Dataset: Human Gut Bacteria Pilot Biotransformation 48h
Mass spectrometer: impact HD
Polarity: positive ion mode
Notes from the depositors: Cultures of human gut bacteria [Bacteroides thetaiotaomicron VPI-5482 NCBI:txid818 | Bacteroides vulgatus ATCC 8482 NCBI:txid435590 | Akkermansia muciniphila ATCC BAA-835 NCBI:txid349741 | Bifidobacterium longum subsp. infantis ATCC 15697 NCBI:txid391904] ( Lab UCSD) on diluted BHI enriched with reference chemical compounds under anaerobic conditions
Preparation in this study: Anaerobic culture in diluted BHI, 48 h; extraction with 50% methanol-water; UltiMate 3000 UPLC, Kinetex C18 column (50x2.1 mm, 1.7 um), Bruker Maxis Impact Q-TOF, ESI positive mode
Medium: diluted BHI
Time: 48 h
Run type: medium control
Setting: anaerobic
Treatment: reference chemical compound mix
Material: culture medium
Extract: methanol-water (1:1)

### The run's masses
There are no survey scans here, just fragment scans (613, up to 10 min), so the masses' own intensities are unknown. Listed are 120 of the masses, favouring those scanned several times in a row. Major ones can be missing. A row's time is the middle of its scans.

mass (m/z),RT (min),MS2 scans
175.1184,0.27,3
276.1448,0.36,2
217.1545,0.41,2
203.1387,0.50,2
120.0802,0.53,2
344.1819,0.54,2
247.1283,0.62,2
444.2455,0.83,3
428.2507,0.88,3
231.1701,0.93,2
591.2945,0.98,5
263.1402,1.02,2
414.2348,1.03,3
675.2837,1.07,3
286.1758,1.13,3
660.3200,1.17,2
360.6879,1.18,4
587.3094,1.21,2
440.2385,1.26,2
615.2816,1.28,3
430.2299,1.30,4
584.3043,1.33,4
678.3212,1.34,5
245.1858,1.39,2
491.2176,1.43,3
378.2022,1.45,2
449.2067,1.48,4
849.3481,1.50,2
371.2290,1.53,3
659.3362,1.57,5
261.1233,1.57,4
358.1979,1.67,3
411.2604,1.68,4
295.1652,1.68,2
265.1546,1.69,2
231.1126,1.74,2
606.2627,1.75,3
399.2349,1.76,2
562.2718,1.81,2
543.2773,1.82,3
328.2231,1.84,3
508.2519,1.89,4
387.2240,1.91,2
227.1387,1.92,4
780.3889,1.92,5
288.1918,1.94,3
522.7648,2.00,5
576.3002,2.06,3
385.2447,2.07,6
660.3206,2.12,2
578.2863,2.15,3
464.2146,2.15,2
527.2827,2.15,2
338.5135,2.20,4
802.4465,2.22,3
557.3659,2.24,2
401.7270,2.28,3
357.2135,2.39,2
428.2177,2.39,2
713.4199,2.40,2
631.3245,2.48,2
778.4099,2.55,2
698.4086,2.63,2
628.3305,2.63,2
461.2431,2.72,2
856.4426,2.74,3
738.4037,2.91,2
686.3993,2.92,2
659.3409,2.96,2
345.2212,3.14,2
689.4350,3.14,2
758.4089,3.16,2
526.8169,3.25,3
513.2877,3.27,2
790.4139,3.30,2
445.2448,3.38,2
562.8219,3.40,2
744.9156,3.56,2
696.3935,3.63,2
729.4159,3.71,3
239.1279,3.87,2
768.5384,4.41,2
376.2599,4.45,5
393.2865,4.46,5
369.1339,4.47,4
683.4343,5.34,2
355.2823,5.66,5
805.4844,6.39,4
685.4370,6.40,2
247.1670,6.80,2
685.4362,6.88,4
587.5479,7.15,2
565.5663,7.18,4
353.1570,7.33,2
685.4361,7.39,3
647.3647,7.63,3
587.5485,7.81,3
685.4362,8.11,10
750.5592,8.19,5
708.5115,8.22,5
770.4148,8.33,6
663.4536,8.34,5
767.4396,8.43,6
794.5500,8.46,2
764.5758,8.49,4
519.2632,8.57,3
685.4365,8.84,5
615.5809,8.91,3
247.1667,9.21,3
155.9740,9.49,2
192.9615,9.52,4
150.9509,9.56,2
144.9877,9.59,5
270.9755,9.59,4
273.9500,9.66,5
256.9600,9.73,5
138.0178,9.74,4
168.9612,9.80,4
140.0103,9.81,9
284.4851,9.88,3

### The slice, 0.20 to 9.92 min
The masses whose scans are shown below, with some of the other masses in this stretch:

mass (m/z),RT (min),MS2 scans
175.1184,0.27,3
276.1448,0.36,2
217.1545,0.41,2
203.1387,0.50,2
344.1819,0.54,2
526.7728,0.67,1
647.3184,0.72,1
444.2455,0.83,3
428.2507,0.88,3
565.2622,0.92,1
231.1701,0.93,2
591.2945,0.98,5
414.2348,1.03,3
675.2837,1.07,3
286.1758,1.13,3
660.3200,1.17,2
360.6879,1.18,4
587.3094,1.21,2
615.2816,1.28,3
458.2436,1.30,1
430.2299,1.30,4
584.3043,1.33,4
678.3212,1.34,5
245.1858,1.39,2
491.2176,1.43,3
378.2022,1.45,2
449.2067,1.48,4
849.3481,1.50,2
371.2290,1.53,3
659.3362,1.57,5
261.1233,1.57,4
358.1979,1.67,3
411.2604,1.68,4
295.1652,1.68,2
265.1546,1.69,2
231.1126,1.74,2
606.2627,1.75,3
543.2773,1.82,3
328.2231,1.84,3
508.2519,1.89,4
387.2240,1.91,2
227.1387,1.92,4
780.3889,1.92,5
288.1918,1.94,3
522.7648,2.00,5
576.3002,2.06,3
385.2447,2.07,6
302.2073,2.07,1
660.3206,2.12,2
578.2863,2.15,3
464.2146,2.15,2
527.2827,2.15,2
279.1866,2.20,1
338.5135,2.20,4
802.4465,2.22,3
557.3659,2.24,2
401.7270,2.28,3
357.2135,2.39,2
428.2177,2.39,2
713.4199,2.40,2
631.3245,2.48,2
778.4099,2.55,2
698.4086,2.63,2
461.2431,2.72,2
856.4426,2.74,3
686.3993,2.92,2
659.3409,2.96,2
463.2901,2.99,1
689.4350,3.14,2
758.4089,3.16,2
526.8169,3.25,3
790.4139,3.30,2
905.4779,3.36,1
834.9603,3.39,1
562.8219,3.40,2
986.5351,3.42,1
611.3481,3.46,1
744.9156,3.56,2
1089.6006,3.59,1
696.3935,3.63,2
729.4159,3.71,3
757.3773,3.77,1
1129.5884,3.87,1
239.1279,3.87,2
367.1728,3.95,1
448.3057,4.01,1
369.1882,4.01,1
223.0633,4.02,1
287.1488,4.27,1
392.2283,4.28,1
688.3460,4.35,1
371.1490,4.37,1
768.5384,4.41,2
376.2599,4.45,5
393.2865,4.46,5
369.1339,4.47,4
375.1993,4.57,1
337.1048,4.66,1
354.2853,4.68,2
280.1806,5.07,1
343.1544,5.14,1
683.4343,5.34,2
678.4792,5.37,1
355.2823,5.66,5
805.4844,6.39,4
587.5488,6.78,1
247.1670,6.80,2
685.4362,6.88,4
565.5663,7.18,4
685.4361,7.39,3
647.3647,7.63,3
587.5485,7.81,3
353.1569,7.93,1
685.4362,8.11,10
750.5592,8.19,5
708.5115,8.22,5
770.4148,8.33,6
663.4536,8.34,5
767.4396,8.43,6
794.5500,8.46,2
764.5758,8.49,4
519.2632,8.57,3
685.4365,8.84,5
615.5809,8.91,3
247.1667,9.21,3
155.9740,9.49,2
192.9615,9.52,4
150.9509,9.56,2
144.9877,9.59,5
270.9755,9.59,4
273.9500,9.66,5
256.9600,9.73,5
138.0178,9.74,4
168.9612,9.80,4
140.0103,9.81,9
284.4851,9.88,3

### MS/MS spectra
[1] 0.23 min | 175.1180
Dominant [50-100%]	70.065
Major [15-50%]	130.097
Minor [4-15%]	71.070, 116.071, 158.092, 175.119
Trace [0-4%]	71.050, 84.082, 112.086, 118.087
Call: Likely Arginine, NC(N)=NCCCC(N)C(=O)O (C6H14N4O2, [M+H]+). Estimated probability 0.85. Class: Carboxylic acids and derivatives.
Ranked candidates for C6H14N4O2 [M+H]+: Arginine, NC(N)=NCCCC(N)C(=O)O 0.85; none of these 0.15
Peak assignments: 70.065: C4H8N+; 116.071: C5H10NO2+ (piece *CCCC(N)C(=O)O); 130.097: C5H12N3O+ loss of CH3NO; 158.092: C6H12N3O2+ loss of NH3; 175.119: C6H15N4O2+ precursor

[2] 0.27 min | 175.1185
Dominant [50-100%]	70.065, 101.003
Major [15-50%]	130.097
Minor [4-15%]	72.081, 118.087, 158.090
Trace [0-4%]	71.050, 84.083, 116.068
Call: The ion is C6H15N4O2+. Much of the strong signal is not assigned to this ion.

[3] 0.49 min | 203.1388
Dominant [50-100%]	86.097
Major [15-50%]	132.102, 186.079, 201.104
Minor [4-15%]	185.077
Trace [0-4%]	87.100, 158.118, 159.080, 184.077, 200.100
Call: Likely formula C9H18N2O3 ([M+H]+, ion C9H19N2O3+). Estimated probability 0.93. Class: Carboxylic acids and derivatives. A better scan would help confirm this.
Ranked candidates for C9H18N2O3 [M+H]+: Ala-Ile, CCC(C)C(NC(=O)C(C)N)C(=O)O 0.22; Ala-Leu, CC(C)CC(NC(=O)C(C)N)C(=O)O 0.04; none of these 0.74
Peak assignments: 86.097: C5H12N+; 132.102: C6H14NO2+ loss of C3H5NO

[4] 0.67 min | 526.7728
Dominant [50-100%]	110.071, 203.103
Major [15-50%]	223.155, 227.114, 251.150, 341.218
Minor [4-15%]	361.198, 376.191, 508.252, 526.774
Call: Not annotated.

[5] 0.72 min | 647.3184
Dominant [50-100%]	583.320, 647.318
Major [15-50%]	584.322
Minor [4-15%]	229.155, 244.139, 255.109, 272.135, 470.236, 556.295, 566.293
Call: Ion formula probably C26H47N8O9S+. Estimated probability 0.87.
Peak assignments: 229.155: C11H21N2O3+; 244.139: C9H18N5O3+; 272.135: C10H18N5O4+; 556.295: C25H42N5O9+ loss of CH5N3S; 647.318: C26H47N8O9S+ precursor

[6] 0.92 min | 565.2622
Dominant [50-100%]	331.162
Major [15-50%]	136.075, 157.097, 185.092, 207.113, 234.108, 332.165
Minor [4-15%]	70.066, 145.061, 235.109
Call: Likely formula C25H36N6O9 ([M+H]+, ion C25H37N6O9+). Estimated probability 0.85. Class: Polypeptides.
Ranked candidates for C25H36N6O9 [M+H]+: CC(N)C(=O)NC(Cc1ccc(O)cc1)C(=O)N1CCCC1C(=O)NC(CO)C(=O)NCC(=O)NC(C)C(=O)O (in silico) 0.11; none of these 0.89
Peak assignments: 70.066: C4H8N+; 136.075: C8H10NO+; 145.061: C5H9N2O3+; 157.097: C7H13N2O2+; 185.092: C8H13N2O3+; 207.113: C11H15N2O2+; 234.108: C8H16N3O5+; 331.162: C13H23N4O6+

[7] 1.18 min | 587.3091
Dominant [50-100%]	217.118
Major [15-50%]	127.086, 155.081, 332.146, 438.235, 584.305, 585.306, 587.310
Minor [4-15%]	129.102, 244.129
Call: By mass alone: 155.081 C7H11N2O2+.

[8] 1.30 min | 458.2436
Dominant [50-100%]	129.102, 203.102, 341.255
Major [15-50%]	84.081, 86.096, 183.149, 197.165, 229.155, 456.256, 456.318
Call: By mass alone: 86.096 C5H12N+, 84.081 C5H10N+. Often a marker: 86.096 (leucine or isoleucine immonium), 84.081 (lysine or pipecolate immonium); isomers are possible.

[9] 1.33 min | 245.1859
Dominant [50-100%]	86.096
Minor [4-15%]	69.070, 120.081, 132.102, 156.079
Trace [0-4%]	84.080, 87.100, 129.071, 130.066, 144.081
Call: Likely Leucylleucine, CC(C)CC(N)C(=O)NC(CC(C)C)C(=O)O or a close isomer (C12H24N2O3, [M+H]+). Estimated probability 0.73. Class: Carboxylic acids and derivatives.
Peak assignments: 69.070: C5H9+; 86.096: C5H12N+; 120.081: C8H10N+; 132.102: C6H14NO2+

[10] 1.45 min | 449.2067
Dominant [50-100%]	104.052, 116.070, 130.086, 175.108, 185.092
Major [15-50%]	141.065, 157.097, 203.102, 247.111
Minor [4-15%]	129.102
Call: [M+H]+ of C18H32N4O7S; a weak lead is CSCCC(NC(=O)C(NC(=O)C(N)C(C)O)C(C)O)C(=O)N1CCCC1C(=O)O or something close to it. Estimated probability 0.59.
Peak assignments: 104.052: C4H10NS+; 116.070: C5H10NO2+; 129.102: C6H13N2O+; 130.086: C6H12NO2+; 141.065: C6H9N2O2+; 157.097: C7H13N2O2+; 175.108: C7H15N2O3+; 185.092: C8H13N2O3+; 203.102: C8H15N2O4+; 247.111: C10H19N2O3S+

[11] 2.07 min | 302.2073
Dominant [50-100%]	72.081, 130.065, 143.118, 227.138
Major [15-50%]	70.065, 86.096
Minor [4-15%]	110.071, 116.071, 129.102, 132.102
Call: Ion formula probably C14H28N3O4+. This spectrum alone may not be enough to confirm it. Estimated probability 0.60.
Peak assignments: 70.065: C4H8N+; 72.081: C4H10N+; 86.096: C5H12N+; 110.071: C5H8N3+; 129.102: C6H13N2O+; 130.065: C9H8N+; 132.102: C6H14NO2+; 143.118: C7H15N2O+; 227.138: C11H19N2O3+ loss of C3H9NO

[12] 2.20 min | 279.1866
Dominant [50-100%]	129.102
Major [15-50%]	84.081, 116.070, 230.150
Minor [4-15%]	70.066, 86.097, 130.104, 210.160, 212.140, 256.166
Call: By mass alone: 86.097 C5H12N+, 84.081 C5H10N+, 70.066 C4H8N+. Often a marker: 84.081 (lysine or pipecolate immonium); isomers are possible.

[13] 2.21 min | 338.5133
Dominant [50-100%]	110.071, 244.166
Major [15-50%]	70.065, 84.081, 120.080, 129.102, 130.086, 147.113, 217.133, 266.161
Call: By mass alone: 120.080 C8H10N+, 110.071 C5H8N3+, 84.081 C5H10N+, 70.065 C4H8N+. Often a marker: 120.080 (phenylalanine immonium), 110.071 (histidine immonium), 84.081 (lysine or pipecolate immonium); isomers are possible.

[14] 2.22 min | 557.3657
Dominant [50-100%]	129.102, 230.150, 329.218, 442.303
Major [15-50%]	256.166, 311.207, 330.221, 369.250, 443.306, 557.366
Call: [M+H]+ of C26H48N6O7; a weak lead is CCC(C)C(NC(=O)C(NC(=O)C(CCCCN)NC(=O)C(N)C(C)O)C(C)C)C(=O)N1CCCC1C(=O)O or something close to it. Estimated probability 0.52.
Ranked candidates for C26H48N6O7 [M+H]+: CCC(C)C(NC(=O)C(NC(=O)C(CCCCN)NC(=O)C(N)C(C)O)C(C)C)C(=O)N1CCCC1C(=O)O 0.37; none of these 0.63
Peak assignments: 129.102: C6H13N2O+; 230.150: C10H20N3O3+; 256.166: C12H22N3O3+; 329.218: C15H29N4O4+; 442.303: C21H40N5O5+; 557.366: C26H49N6O7+ precursor

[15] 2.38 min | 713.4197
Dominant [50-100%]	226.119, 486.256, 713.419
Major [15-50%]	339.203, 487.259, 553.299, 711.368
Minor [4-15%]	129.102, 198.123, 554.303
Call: Likely formula C16H28N4O5 ([2M+H]+, ion C32H57N8O10+). This ion alone may not settle the call. Estimated probability 0.73.
Peak assignments: 129.102: C6H13N2O+; 198.123: C9H16N3O2+; 226.119: C10H16N3O3+; 486.256: C21H36N5O8+; 713.419: C32H57N8O10+ precursor

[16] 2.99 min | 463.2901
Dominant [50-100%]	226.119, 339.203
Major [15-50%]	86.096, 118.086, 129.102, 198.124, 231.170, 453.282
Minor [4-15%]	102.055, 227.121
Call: By mass alone: 118.086 C5H12NO2+, 102.055 C4H8NO2+, 86.096 C5H12N+. Often a marker: 86.096 (leucine or isoleucine immonium); isomers are possible.

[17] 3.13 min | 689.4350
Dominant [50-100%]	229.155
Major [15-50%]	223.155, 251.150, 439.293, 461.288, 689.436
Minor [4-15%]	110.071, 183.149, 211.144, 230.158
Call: [M+H]+ of C34H56N8O7; a weak lead is CC(C)CC(NC(=O)C1CCCN1C(=O)C(CC(C)C)NC(=O)C1CCCN1C(=O)C(CC(C)C)NC(=O)C(N)Cc1cnc[nH]1)C(=O)O or something close to it. Estimated probability 0.51.
Ranked candidates for C34H56N8O7 [M+H]+: CC(C)CC(NC(=O)C1CCCN1C(=O)C(CC(C)C)NC(=O)C1CCCN1C(=O)C(CC(C)C)NC(=O)C(N)Cc1cnc[nH]1)C(=O)O 0.31; CC(C)CC(N)C(=O)NC(Cc1cnc[nH]1)C(=O)NC(CC(C)C)C(=O)N1CCCC1C(=O)NC(CC(C)C)C(=O)N1CCCC1C(=O)O 0.04; none of these 0.65
Peak assignments: 110.071: C5H8N3+; 183.149: C10H19N2O+; 211.144: C11H19N2O2+; 223.155: C11H19N4O+; 229.155: C11H21N2O3+; 251.150: C12H19N4O2+; 689.436: C34H57N8O7+ precursor

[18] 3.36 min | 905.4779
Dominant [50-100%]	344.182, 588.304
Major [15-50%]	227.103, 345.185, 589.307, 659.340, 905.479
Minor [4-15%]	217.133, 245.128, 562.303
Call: [M+H]+ of C46H64N8O11; a weak lead is CC(NC(=O)C(NC(=O)C(N)Cc1ccccc1)C(C)C)C(=O)N1CCCC1C(=O)NC(Cc1ccccc1)C(=O)N1CCCC1C(=O)NC(CCC(=O)O)C(=O)NC(C(=O)O)C(C)C or something close to it. Estimated probability 0.64. Class: Carboxylic acids and derivatives.
Peak assignments: 217.133: C13H17N2O+; 245.128: C14H17N2O2+; 905.479: C46H65N8O11+ precursor

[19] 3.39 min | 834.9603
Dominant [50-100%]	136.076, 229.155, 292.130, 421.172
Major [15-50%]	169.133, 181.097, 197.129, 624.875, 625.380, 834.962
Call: By mass alone: 136.076 C8H10NO+. Often a marker: 136.076 (tyrosine immonium); isomers are possible.

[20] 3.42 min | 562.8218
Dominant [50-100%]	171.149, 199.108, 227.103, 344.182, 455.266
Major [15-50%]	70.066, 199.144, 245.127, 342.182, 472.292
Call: By mass alone: 171.149 C9H19N2O+, 70.066 C4H8N+. Often a marker: 70.066 (proline immonium); isomers are possible.

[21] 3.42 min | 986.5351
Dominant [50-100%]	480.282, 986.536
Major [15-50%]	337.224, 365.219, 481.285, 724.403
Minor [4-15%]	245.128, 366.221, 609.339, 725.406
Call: [M+H]+ of C51H71N9O11; a weak lead is CCC(C)C(NC(=O)C1CCCN1C(=O)CNC(=O)C1CCCN1C(=O)C(Cc1ccccc1)NC(=O)C1CCCN1C(=O)C(Cc1ccc(O)cc1)NC(=O)C(N)C(C)C)C(=O)N1CCCC1C(=O)O or something close to it. Estimated probability 0.53.
Peak assignments: 245.128: C14H17N2O2+; 337.224: C17H29N4O3+; 986.536: C51H72N9O11+ precursor

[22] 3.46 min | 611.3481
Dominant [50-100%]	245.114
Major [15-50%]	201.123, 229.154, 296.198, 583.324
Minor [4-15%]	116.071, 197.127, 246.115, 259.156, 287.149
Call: By mass alone: 116.071 C5H10NO2+.

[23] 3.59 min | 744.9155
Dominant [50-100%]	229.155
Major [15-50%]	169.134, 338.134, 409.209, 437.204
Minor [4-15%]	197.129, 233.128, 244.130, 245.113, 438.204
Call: By mass alone: 169.134 C9H17N2O+.

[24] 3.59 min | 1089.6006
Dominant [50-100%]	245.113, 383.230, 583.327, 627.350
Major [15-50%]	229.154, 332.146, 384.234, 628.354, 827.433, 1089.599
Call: Likely formula C55H80N10O13 ([M+H]+, ion C55H81N10O13+). A better scan would help confirm this. Estimated probability 0.91.
Peak assignments: 229.154: C11H21N2O3+; 1089.599: C55H81N10O13+ precursor

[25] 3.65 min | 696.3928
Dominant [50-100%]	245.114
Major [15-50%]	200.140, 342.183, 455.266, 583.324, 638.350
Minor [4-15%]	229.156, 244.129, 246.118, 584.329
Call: Not annotated.

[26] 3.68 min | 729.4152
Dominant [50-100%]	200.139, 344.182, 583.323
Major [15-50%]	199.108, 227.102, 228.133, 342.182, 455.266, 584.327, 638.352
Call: Losses from the precursor: C3H9NO2 to 638.352.

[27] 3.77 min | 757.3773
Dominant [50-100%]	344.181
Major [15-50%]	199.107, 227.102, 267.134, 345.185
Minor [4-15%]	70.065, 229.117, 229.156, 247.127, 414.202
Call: Ion formula probably C37H53N6O11+. Estimated probability 0.78.
Peak assignments: 70.065: C4H8N+; 199.107: C9H15N2O3+; 229.117: C10H17N2O4+; 344.181: C15H26N3O6+; 414.202: C22H28N3O5+

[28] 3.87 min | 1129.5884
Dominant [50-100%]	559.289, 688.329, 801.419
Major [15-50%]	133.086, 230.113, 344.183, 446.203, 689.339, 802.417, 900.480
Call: By mass alone: 133.086 C6H13O3+. Often a marker: 133.086 (polyethylene glycol unit); isomers are possible.

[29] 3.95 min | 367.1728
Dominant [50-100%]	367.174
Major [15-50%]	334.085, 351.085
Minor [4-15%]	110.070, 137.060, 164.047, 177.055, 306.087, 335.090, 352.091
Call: By mass alone: 137.060 C8H9O2+.

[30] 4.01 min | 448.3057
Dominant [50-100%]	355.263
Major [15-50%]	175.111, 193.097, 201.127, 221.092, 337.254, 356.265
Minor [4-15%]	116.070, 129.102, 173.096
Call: Likely formula C26H41NO5 ([M+H]+, ion C26H42NO5+). Estimated probability 0.85.
Ranked candidates for C26H41NO5 [M+H]+: 7-oxo-glycolithocholate, CC(CCC(=O)NCC(=O)O)C1CCC2C3C(=O)CC4CC(O)CCC4(C)C3CCC12C 0.11; CC(CCC(=O)NCC(=O)O)C1CCC2C3CC(=O)C4CC(O)CCC4(C)C3CCC12C (in silico) 0.06; none of these 0.83
Peak assignments: 116.070: C5H10NO2+; 173.096: C12H13O+; 175.111: C12H15O+; 201.127: C14H17O+; 355.263: C24H35O2+ loss of C2H7NO3

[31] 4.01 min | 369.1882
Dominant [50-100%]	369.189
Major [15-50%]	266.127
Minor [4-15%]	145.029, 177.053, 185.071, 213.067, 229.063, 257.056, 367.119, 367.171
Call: No annotation.

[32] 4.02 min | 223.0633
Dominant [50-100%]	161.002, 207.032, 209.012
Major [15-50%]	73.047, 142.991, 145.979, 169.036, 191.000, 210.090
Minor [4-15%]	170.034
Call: Probably not a sample metabolite as such: iron adduct ion, FeC8H18NONa+. Estimated probability 0.78.

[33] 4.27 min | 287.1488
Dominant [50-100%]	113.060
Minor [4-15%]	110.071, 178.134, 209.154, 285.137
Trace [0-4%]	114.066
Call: [M+H]+ of C14H22O6; best candidate, uncertain: C=C(C)C(=O)OCCOCCOCCOC(=O)C(=C)C. Estimated probability 0.67.
Ranked candidates for C14H22O6 [M+H]+: C=C(C)C(=O)OCCOCCOCCOC(=O)C(=C)C 0.67; none of these 0.33
Peak assignments: 113.060: C6H9O2+; 209.154: C13H21O2+ loss of CH2O4

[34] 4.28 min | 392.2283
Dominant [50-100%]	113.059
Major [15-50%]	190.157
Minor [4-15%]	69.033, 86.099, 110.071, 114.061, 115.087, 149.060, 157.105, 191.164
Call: [M+NH4]+ of C18H30O8; best candidate, uncertain: C=C(C)C(=O)OCCOCCOCCOCCOCCOC(=O)C(=C)C. Estimated probability 0.57.
Ranked candidates for C18H30O8 [M+NH4]+: C=C(C)C(=O)OCCOCCOCCOCCOCCOC(=O)C(=C)C 0.57; none of these 0.43
Peak assignments: 69.033: C4H5O+; 113.059: C6H9O2+; 149.060: C9H9O2+; 191.164: C10H23O3+

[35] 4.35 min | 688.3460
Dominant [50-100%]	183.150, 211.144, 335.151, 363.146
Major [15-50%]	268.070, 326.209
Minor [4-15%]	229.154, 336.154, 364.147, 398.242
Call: Unassigned.

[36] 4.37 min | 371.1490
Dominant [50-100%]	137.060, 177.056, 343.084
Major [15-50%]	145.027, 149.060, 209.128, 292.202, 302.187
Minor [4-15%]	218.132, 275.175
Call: Ion formula probably C21H23O6+. Much of the strong signal is not assigned to this ion.

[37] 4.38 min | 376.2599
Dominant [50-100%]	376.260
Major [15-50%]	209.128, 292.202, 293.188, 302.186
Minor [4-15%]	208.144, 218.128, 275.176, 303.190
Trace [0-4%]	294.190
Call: Likely CC(C)(C)C(=O)Nc1cc(NC(=O)C(C)(C)C)cc(NC(=O)C(C)(C)C)c1 (C21H33N3O3, [M+H]+). Estimated probability 0.71. Class: Benzene and substituted derivatives.
Ranked candidates for C21H33N3O3 [M+H]+: CC(C)(C)C(=O)Nc1cc(NC(=O)C(C)(C)C)cc(NC(=O)C(C)(C)C)c1 0.71; none of these 0.29
Peak assignments: 208.144: C11H18N3O+; 209.128: C11H17N2O2+; 218.128: C12H16N3O+; 275.176: C16H23N2O2+ (piece *c1cc(NC(=O)C(C)(C)C)cc(NC(=O)C(C)(C)C)c1); 292.202: C16H26N3O2+ (piece *Nc1cc(NC(=O)C(C)(C)C)cc(NC(=O)C(C)(C)C)c1); 302.186: C17H24N3O2+ loss of C4H10O; 376.260: C21H34N3O3+ precursor

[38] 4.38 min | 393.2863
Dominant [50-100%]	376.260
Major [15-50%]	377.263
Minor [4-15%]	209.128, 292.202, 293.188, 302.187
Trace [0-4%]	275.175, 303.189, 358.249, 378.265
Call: Appears at about the same time as scan 37, and together they fit one molecule, C21H33N3O3, as [M+H]+ there and [M+NH4]+ here. [M+NH4]+ of C21H33N3O3; best candidate, uncertain: CC(C)(C)C(=O)Nc1cc(NC(=O)C(C)(C)C)cc(NC(=O)C(C)(C)C)c1. Estimated probability 0.67.
Ranked candidates for C21H33N3O3 [M+NH4]+: CC(C)(C)C(=O)Nc1cc(NC(=O)C(C)(C)C)cc(NC(=O)C(C)(C)C)c1 0.67; N-[3,5-bis(2-methylbutanoylamino)phenyl]-2-methylbutanamide, CCC(C)C(=O)Nc1cc(NC(=O)C(C)CC)cc(NC(=O)C(C)CC)c1 0.05; none of these 0.28
Peak assignments: 209.128: C11H17N2O2+; 292.202: C16H26N3O2+; 302.187: C19H26O3+•; 376.260: C21H34N3O3+ loss of NH3

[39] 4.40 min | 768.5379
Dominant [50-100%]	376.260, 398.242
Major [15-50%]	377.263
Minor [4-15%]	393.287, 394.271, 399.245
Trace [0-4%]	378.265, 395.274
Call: Elutes with scan 37, and the two masses fit one molecule, C21H33N3O3, as [M+H]+ there and [2M+NH4]+ here. [2M+NH4]+ of C21H33N3O3; best candidate, uncertain: CC(C)(C)C(=O)Nc1cc(NC(=O)C(C)(C)C)cc(NC(=O)C(C)(C)C)c1. Estimated probability 0.65. Class: Benzene and substituted derivatives. This ion alone may not settle the call.
Peak assignments: 398.242: C23H32N3O3+

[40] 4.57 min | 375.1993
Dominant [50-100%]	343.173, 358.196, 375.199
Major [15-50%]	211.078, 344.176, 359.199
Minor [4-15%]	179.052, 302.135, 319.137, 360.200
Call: Ion formula probably C22H31O3S+. Estimated probability 0.67.
Ranked candidates for C22H30O3S [M+H]+: Cc1cc(S(=O)c2cc(C)c(O)c(C(C)(C)C)c2)cc(C(C)(C)C)c1O 0.24; Cc1cc(O)c(C(C)(C)C)cc1S(=O)c1cc(C(C)(C)C)c(O)cc1C 0.23; Cc1cc(O)cc(C(C)(C)C)c1S(=O)c1c(C)cc(O)cc1C(C)(C)C 0.04; none of these 0.49
Peak assignments: 179.052: C10H11OS+; 211.078: C11H15O2S+; 319.137: C18H23O3S+ loss of C4H8; 343.173: C21H27O2S+ loss of CH4O; 358.196: C22H30O2S+•; 375.199: C22H31O3S+ precursor

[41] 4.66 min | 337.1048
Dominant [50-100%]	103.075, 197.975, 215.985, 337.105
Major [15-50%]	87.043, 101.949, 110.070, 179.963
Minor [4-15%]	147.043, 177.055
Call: By mass alone: 110.070 C5H8N3+, 103.075 C5H11O2+, 87.043 C4H7O2+. Often a marker: 110.070 (histidine immonium); isomers are possible.

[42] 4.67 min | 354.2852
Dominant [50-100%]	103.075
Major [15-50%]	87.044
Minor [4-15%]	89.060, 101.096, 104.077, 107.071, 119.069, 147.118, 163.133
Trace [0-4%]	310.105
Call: Likely formula C17H36O6 ([M+NH4]+, ion C17H40NO6+). Estimated probability 0.90. Class: Organooxygen compounds.
Ranked candidates for C17H36O6 [M+NH4]+: CCCCOCCOCCOCOCCOCCOCCCC 0.42; none of these 0.58
Peak assignments: 87.044: C4H7O2+; 89.060: C4H9O2+; 101.096: C6H13O+; 103.075: C5H11O2+; 107.071: C4H11O3+; 163.133: C8H19O3+

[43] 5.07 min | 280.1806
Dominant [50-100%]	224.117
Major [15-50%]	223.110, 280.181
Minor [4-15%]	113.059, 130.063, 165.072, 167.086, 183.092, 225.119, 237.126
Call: Likely formula C18H21N3 ([M+H]+, ion C18H22N3+). Estimated probability 0.89.
Peak assignments: 167.086: C13H11+; 223.110: C14H13N3+•; 224.117: C14H14N3+ loss of C4H8; 280.181: C18H22N3+ precursor

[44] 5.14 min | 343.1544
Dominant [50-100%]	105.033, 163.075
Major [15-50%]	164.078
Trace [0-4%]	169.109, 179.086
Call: Likely Di(propylene glycol) dibenzoate, CC(COCC(C)OC(=O)c1ccccc1)OC(=O)c1ccccc1 or a close isomer (C20H22O5, [M+H]+). Estimated probability 0.78.
Ranked candidates for C20H22O5 [M+H]+: Di(propylene glycol) dibenzoate, CC(COCC(C)OC(=O)c1ccccc1)OC(=O)c1ccccc1 0.46; 3-(3-benzoyloxypropoxy)propyl benzoate, O=C(OCCCOCCCOC(=O)c1ccccc1)c1ccccc1 0.18; 2-(2-benzoyloxypropoxy)propyl benzoate, CC(COC(=O)c1ccccc1)OCC(C)OC(=O)c1ccccc1 0.11; 3-(2-benzoyloxypropoxy)propyl benzoate, CC(COCCCOC(=O)c1ccccc1)OC(=O)c1ccccc1 0.09; none of these 0.16
Peak assignments: 105.033: C7H5O+; 163.075: C10H11O2+

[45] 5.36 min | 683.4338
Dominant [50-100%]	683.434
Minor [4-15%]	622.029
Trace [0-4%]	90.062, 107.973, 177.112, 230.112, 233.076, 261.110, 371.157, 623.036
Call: The ion is C35H64NaO11+. This ion alone may not settle the call.

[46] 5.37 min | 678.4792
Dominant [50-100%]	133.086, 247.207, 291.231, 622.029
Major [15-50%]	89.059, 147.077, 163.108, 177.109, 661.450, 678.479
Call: Likely formula C35H64O11 ([M+NH4]+, ion C35H68NO11+).

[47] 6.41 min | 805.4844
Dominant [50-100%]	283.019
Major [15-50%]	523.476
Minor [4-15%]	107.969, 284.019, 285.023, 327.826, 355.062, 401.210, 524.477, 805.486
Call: Probably PI 30:0, C39H75O13P, as [M+Na]+. Estimated probability 0.87.
Peak assignments: 283.019: C6H13NaO9P+; 805.486: C39H75NaO13P+ precursor

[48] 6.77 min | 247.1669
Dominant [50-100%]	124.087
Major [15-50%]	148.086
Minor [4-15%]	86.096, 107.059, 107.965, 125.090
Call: Ion formula probably C12H19N6+. Estimated probability 0.74.
Peak assignments: 86.096: C5H12N+; 124.087: C6H10N3+; 148.086: C8H10N3+ loss of C4H9N3

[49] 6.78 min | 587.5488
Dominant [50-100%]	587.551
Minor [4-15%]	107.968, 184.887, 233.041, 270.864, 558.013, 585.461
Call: Reads as inorganic or metal-containing ion. A better scan would help confirm this. Estimated probability 0.76.

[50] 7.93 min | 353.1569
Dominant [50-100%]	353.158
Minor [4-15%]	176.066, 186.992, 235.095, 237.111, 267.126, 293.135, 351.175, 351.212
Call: Ion formula probably C16H26NaO7+.

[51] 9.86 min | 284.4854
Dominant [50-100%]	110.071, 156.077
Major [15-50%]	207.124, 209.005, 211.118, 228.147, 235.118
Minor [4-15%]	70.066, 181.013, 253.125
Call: Unassigned.

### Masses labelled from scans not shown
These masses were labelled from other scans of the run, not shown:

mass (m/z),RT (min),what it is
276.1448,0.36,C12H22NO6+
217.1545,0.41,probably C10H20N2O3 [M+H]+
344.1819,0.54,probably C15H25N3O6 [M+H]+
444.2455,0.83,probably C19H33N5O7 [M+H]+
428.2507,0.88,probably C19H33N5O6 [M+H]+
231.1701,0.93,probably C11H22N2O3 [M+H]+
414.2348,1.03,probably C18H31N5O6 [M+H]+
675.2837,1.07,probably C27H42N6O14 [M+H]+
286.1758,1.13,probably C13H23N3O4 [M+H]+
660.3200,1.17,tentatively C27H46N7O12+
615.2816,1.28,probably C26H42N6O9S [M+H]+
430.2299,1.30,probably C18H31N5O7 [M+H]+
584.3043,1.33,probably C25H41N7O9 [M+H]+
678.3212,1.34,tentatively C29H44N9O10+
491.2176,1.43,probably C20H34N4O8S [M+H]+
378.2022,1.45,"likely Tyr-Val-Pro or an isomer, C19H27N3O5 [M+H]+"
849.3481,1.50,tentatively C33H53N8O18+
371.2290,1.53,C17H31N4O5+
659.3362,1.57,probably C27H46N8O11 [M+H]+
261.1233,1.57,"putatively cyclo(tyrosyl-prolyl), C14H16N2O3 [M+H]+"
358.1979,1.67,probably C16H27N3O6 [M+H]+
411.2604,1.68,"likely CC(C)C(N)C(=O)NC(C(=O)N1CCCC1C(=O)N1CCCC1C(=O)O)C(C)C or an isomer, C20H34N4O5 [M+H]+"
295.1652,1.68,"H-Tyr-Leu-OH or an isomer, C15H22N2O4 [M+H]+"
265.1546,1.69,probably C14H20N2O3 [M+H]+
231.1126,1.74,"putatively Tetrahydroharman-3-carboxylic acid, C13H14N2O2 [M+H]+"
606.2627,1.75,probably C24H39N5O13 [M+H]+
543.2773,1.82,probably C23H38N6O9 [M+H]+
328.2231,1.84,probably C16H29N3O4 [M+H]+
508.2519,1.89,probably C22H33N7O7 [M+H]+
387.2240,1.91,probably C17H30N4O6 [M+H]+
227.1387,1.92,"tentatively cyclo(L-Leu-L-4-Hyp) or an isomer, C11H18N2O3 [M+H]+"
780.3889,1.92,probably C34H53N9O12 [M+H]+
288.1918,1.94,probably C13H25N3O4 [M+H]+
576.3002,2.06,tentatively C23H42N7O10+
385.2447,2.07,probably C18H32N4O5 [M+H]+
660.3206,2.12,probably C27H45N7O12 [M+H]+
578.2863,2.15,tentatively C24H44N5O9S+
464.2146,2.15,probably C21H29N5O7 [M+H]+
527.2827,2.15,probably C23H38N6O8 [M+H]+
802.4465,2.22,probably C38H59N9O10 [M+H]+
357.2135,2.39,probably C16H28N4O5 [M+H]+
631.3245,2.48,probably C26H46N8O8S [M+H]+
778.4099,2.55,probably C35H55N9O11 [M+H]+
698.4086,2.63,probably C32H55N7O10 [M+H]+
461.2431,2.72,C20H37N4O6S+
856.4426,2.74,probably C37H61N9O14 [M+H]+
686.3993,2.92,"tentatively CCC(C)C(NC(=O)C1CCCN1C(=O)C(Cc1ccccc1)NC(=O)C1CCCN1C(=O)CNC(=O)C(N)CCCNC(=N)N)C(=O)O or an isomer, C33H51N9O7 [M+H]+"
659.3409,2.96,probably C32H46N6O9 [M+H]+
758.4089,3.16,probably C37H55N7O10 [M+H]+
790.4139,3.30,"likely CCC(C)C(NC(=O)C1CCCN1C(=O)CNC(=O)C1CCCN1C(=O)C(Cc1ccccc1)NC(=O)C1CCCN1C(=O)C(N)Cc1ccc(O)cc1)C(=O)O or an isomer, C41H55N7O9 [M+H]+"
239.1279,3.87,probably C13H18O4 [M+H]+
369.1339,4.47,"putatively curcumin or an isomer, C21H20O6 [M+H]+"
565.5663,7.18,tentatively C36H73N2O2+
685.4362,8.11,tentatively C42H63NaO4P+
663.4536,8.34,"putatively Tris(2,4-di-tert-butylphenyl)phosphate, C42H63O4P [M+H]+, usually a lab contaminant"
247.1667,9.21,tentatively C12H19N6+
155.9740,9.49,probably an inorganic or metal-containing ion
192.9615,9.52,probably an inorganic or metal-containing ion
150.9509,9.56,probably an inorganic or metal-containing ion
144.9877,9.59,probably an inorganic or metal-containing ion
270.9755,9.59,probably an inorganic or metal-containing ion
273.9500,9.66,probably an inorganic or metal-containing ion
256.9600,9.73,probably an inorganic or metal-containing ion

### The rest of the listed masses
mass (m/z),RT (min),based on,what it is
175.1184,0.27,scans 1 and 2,"likely Arginine, C6H14N4O2 [M+H]+"
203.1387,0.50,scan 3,probably C9H18N2O3 [M+H]+
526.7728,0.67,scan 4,unassigned
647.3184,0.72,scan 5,tentatively C26H47N8O9S+
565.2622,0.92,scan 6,probably C25H36N6O9 [M+H]+
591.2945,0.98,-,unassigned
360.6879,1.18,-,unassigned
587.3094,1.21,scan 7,unassigned
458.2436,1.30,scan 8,unassigned
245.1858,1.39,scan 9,"likely Leucylleucine or an isomer, C12H24N2O3 [M+H]+"
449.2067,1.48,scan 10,"tentatively CSCCC(NC(=O)C(NC(=O)C(N)C(C)O)C(C)O)C(=O)N1CCCC1C(=O)O or an isomer, C18H32N4O7S [M+H]+"
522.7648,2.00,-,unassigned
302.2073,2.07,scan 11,tentatively C14H28N3O4+
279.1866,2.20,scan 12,unassigned
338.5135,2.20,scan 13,unassigned
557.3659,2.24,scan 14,"tentatively CCC(C)C(NC(=O)C(NC(=O)C(CCCCN)NC(=O)C(N)C(C)O)C(C)C)C(=O)N1CCCC1C(=O)O or an isomer, C26H48N6O7 [M+H]+"
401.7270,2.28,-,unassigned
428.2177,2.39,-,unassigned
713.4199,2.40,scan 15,probably C16H28N4O5 [2M+H]+
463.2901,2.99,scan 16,unassigned
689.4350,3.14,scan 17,"tentatively CC(C)CC(NC(=O)C1CCCN1C(=O)C(CC(C)C)NC(=O)C1CCCN1C(=O)C(CC(C)C)NC(=O)C(N)Cc1cnc[nH]1)C(=O)O or an isomer, C34H56N8O7 [M+H]+"
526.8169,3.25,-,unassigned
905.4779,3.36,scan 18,"tentatively CC(NC(=O)C(NC(=O)C(N)Cc1ccccc1)C(C)C)C(=O)N1CCCC1C(=O)NC(Cc1ccccc1)C(=O)N1CCCC1C(=O)NC(CCC(=O)O)C(=O)NC(C(=O)O)C(C)C or an isomer, C46H64N8O11 [M+H]+"
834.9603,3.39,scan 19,unassigned
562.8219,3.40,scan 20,unassigned
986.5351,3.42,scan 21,"tentatively CCC(C)C(NC(=O)C1CCCN1C(=O)CNC(=O)C1CCCN1C(=O)C(Cc1ccccc1)NC(=O)C1CCCN1C(=O)C(Cc1ccc(O)cc1)NC(=O)C(N)C(C)C)C(=O)N1CCCC1C(=O)O or an isomer, C51H71N9O11 [M+H]+"
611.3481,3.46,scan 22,unassigned
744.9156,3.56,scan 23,unassigned
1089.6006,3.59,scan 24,probably C55H80N10O13 [M+H]+
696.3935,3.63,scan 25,unassigned
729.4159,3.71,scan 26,unassigned
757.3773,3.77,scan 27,tentatively C37H53N6O11+
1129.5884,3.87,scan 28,unassigned
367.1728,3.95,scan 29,unassigned
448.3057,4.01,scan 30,probably C26H41NO5 [M+H]+
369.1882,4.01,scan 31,unassigned
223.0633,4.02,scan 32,probably an iron adduct ion
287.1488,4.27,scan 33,"tentatively C=C(C)C(=O)OCCOCCOCCOC(=O)C(=C)C, C14H22O6 [M+H]+, usually a lab contaminant"
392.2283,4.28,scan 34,"tentatively C=C(C)C(=O)OCCOCCOCCOCCOCCOC(=O)C(=C)C, C18H30O8 [M+NH4]+, usually a lab contaminant"
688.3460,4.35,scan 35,unassigned
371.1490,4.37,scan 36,tentatively C21H23O6+ (the spectrum may be mixed)
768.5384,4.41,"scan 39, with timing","probably [2M+NH4]+ of the molecule that gives 376.2599 (C21H33N3O3), usually a lab contaminant"
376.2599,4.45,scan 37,"likely CC(C)(C)C(=O)Nc1cc(NC(=O)C(C)(C)C)cc(NC(=O)C(C)(C)C)c1, C21H33N3O3 [M+H]+, usually a lab contaminant"
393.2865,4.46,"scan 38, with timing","probably [M+NH4]+ of the molecule that gives 376.2599 (C21H33N3O3), usually a lab contaminant"
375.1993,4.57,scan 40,tentatively C22H31O3S+
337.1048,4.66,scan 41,unassigned
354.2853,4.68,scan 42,probably C17H36O6 [M+NH4]+
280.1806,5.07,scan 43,probably C18H21N3 [M+H]+
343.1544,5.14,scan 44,"likely Di(propylene glycol) dibenzoate or an isomer, C20H22O5 [M+H]+, usually a lab contaminant"
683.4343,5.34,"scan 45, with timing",probably [M+Na]+ of the molecule that gives 678.4792 (C35H64O11)
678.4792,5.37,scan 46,probably C35H64O11 [M+NH4]+
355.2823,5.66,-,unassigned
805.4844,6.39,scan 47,"likely PI 30:0, C39H75O13P [M+Na]+"
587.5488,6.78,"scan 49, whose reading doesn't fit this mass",unassigned
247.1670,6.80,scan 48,tentatively C12H19N6+
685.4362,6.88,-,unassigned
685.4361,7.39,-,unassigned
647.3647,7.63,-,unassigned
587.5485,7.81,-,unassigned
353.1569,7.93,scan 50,tentatively C16H26NaO7+
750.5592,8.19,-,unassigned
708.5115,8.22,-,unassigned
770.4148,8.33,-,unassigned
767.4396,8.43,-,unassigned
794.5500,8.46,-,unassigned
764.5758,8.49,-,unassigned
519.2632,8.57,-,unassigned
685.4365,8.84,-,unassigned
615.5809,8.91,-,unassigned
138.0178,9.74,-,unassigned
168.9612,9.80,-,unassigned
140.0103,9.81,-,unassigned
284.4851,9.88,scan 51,unassigned

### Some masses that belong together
- At 4.45 min, 3 masses probably come from one molecule, likely CC(C)(C)C(=O)Nc1cc(NC(=O)C(C)(C)C)cc(NC(=O)C(C)(C)C)c1 (C21H33N3O3), usually a lab contaminant: 376.2599 [M+H]+, 393.2865 [M+NH4]+ and 768.5384 [2M+NH4]+.
- At 5.37 min, 2 masses probably come from one molecule, C35H64O11: 678.4792 [M+NH4]+ and 683.4343 [M+Na]+.